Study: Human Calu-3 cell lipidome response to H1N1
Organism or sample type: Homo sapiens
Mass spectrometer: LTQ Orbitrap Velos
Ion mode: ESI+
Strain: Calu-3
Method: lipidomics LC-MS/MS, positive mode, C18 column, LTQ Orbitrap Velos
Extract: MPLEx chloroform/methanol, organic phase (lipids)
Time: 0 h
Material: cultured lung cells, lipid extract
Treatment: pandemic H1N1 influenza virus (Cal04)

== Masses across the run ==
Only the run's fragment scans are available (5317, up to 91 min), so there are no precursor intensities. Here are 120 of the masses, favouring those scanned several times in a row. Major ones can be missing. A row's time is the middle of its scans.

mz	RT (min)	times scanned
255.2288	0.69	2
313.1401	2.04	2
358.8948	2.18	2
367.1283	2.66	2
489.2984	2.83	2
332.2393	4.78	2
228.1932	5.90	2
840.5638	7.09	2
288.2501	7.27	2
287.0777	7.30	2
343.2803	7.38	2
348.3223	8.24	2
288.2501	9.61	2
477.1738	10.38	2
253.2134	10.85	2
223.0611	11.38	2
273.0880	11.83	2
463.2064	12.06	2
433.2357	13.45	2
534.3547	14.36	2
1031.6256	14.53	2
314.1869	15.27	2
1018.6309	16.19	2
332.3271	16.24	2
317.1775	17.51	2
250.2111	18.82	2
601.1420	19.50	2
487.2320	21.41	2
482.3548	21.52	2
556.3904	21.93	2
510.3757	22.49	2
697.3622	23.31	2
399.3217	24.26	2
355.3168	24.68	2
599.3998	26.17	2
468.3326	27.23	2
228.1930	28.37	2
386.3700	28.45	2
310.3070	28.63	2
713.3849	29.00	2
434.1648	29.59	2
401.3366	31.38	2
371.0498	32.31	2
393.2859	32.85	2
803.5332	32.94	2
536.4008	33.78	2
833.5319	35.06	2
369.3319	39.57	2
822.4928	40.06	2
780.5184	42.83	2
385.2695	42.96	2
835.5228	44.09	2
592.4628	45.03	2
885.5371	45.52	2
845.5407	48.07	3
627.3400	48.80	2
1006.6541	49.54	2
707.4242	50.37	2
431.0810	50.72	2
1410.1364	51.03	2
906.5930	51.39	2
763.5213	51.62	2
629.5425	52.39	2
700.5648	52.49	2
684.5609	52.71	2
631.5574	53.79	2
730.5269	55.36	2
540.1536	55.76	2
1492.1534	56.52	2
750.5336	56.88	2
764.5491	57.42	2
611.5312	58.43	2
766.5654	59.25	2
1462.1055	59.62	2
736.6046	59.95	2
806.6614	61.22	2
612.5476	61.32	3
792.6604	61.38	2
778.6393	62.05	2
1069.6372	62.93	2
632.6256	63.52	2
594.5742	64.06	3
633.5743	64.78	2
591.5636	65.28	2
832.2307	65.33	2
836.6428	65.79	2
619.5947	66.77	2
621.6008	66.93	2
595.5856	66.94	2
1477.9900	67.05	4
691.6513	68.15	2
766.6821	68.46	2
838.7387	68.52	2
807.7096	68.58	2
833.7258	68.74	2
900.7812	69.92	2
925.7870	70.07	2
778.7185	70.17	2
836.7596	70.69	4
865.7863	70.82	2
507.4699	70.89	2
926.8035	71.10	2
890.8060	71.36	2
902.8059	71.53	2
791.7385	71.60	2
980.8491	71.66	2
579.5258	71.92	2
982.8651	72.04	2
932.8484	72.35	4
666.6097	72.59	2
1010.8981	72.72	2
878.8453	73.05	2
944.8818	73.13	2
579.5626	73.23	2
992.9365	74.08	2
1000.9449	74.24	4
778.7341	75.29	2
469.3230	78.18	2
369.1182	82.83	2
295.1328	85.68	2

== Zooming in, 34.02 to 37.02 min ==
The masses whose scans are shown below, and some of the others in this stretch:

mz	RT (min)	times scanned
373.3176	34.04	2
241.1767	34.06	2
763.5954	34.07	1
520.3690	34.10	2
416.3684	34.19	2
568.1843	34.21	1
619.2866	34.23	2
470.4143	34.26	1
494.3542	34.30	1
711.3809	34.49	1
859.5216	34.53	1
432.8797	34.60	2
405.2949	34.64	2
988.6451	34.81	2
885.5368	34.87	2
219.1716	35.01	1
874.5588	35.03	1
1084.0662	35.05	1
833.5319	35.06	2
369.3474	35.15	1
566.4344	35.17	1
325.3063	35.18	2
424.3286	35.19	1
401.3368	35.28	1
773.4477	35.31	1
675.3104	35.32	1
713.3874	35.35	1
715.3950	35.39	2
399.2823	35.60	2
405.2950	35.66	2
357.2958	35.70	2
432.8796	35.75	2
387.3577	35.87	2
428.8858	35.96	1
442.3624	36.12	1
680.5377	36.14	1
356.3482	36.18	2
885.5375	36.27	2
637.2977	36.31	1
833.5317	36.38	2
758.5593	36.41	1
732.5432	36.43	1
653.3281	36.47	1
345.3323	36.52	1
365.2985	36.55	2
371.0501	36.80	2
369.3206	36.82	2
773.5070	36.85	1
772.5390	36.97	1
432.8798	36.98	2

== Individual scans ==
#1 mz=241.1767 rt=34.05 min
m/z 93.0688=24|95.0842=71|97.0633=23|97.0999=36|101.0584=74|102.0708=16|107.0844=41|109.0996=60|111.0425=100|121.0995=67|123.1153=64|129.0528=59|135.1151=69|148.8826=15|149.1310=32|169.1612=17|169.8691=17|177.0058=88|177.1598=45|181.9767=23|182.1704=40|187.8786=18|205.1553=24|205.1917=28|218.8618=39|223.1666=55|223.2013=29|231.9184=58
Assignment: Precursor loses H2O to 223.1666, 2 H2O to 205.1553, CH2O2 + H2O to 177.1598. No confident formula. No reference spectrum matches.

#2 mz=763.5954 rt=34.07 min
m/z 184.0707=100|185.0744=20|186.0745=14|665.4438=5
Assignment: Ion formula probably C41H84N2O8P+. This scan alone may not settle the call.

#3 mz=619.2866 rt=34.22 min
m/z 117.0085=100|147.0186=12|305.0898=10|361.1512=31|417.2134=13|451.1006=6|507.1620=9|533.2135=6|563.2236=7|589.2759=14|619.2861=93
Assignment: Precursor loses CH2O to 589.2759. Ranked ion formulas (unconfirmed): C31H43N2O11+, score 0.13. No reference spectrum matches.

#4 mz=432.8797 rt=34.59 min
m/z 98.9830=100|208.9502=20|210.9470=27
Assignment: Reads as inorganic or metal-containing ion.

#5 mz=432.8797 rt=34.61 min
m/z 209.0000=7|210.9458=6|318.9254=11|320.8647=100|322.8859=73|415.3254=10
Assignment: Reads as inorganic or metal-containing ion.

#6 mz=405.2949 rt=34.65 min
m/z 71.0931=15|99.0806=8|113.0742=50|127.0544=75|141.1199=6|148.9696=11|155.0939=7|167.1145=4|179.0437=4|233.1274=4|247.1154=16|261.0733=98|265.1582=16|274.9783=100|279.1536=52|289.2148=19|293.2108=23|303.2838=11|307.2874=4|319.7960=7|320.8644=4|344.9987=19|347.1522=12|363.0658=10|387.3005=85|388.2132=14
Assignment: Small ions: 127.0544 C10H7+, 99.0806 C6H11O+. No confident formula. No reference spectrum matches.

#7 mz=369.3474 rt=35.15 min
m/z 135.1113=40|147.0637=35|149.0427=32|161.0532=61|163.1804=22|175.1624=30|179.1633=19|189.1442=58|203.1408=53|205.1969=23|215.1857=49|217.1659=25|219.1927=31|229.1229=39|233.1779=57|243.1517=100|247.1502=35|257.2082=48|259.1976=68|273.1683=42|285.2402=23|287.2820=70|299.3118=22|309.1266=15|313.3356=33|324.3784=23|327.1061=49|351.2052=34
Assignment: No confident formula. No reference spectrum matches.

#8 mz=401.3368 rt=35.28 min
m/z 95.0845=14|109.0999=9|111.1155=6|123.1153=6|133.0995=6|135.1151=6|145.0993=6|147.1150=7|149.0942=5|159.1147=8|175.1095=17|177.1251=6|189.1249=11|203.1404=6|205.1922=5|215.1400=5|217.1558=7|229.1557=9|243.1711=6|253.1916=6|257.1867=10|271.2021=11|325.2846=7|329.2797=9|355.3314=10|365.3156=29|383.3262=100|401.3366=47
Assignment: Precursor loses H2O to 383.3262, 2 H2O to 365.3156, CH2O2 to 355.3314. Ranked ion formulas (unconfirmed): C22H45N2O4+, score 0.83. Top candidate: [M+H]+ of C22H44N2O4. Under C22H45N2O4+: fragments: 383.3262 C22H43N2O3+, 365.3156 C22H41N2O2+, 355.3314 C21H43N2O2+, 329.2797 C18H37N2O3+, 325.2846 C19H37N2O2+, 271.2021 C14H27N2O3+, 257.1867 C13H25N2O3+, 243.1711 C12H23N2O3+, 229.1557 C11H21N2O3+, 217.1558 C10H21N2O3+, 215.1400 C10H19N2O3+. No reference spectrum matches.

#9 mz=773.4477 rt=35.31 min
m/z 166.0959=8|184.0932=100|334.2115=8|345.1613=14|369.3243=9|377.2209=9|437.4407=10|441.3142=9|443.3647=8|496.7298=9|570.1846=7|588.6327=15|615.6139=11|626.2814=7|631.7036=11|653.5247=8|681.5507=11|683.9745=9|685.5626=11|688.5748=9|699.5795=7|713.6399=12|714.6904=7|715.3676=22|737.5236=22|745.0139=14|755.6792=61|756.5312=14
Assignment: Ion formula probably C41H66NaO12+. This scan alone may not settle the call. Some main peaks are unassigned, so the spectrum may be mixed.

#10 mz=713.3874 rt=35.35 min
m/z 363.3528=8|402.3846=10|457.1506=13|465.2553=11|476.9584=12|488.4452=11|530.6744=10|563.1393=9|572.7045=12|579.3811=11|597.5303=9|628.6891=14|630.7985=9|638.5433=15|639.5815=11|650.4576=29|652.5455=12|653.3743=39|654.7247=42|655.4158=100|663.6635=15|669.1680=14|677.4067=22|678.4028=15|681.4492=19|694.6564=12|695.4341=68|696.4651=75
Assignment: Ion formula probably C38H58NaO11+. Some main peaks are unassigned, so the spectrum may be mixed.

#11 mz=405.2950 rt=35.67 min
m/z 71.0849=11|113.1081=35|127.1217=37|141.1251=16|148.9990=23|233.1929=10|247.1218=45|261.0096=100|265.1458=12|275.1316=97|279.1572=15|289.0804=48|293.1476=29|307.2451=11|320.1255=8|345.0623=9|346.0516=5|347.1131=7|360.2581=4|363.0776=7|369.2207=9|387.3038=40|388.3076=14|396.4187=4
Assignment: Small ions: 113.1081 C6H13N2+, 71.0849 C5H11+. No confident formula. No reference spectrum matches.

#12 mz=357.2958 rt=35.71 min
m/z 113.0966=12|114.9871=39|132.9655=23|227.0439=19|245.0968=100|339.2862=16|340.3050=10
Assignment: Precursor loses H2O to 339.2862. Small ions: 113.0966 C7H13O+. No confident formula. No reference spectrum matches.

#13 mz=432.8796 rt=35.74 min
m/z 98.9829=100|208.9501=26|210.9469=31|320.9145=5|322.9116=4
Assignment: Reads as inorganic or metal-containing ion.

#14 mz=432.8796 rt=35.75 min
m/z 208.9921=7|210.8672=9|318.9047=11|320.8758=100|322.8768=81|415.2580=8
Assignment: Reads as inorganic or metal-containing ion. This scan alone may not settle the call.

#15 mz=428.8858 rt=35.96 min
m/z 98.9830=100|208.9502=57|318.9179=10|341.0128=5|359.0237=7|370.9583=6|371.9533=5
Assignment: Reads as inorganic or metal-containing ion.

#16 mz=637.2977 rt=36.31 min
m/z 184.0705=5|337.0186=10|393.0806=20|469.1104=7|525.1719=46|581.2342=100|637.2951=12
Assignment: Precursor loses C4H8 to 581.2342. Ranked ion formulas (unconfirmed): C34H46NaO10+, score 0.37. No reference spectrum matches.

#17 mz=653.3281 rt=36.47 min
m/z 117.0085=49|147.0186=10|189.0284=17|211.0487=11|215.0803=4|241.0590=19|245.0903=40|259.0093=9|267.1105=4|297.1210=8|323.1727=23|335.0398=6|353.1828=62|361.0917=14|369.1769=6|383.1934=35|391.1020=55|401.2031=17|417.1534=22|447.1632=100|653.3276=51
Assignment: Ranked ion formulas (unconfirmed): C32H49N2O12+, score 0.08. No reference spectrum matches.

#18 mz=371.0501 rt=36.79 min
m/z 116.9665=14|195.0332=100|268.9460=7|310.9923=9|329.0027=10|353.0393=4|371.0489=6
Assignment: Precursor loses C3H6 to 329.0027. Ranked ion formulas (unconfirmed): C9H15N4O10S+, score 0.10. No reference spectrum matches.

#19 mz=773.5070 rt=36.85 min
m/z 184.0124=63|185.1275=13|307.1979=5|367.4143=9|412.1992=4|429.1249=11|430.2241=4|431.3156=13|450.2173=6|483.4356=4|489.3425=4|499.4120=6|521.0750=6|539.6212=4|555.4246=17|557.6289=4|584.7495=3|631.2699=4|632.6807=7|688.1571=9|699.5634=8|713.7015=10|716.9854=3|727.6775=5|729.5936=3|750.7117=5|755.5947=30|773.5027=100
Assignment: A weak lead: PS 34:4, C40H70NO10P, [M+NH4]+. This scan alone may not settle the call.
Peak formulas, by exact mass:
  185.1275 C9H17N2O2+
  431.3156 C27H43O4+
  773.5027 C40H74N2O10P+ (precursor)

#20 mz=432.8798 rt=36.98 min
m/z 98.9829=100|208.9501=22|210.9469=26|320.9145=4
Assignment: Reads as inorganic or metal-containing ion.

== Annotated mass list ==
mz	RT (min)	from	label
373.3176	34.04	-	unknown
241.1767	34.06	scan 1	unknown
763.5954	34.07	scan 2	tentatively C41H84N2O8P+
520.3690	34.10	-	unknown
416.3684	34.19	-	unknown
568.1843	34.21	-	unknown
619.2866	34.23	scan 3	unknown
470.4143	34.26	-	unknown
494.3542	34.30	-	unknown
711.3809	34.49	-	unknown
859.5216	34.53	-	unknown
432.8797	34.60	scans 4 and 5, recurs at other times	probably an inorganic or metal-containing ion (perhaps background, or a peak's tail)
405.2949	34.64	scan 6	unknown
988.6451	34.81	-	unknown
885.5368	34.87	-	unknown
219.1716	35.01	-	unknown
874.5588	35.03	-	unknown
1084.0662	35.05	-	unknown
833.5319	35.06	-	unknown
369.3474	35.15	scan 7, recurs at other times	unknown (perhaps background, or a peak's tail)
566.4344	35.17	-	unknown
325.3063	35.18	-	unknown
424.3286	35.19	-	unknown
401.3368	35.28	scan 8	unknown
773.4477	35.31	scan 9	tentatively C41H66NaO12+ (the spectrum may be mixed)
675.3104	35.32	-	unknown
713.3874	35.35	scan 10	tentatively C38H58NaO11+ (the spectrum may be mixed)
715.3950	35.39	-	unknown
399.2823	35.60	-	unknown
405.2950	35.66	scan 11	unknown
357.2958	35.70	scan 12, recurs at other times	unknown (perhaps background, or a peak's tail)
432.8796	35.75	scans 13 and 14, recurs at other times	probably an inorganic or metal-containing ion (perhaps background, or a peak's tail)
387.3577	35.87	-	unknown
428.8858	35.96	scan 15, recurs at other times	probably an inorganic or metal-containing ion (perhaps background, or a peak's tail)
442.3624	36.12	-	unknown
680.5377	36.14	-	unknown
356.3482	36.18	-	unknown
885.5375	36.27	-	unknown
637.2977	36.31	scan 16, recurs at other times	unknown (perhaps background, or a peak's tail)
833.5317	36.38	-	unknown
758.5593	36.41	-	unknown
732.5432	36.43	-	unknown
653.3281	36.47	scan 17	unknown
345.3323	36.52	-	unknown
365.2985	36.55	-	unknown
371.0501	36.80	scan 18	unknown
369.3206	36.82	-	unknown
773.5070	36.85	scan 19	tentatively PS 34:4, C40H70NO10P [M+NH4]+
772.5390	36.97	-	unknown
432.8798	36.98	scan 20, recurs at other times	probably an inorganic or metal-containing ion (perhaps background, or a peak's tail)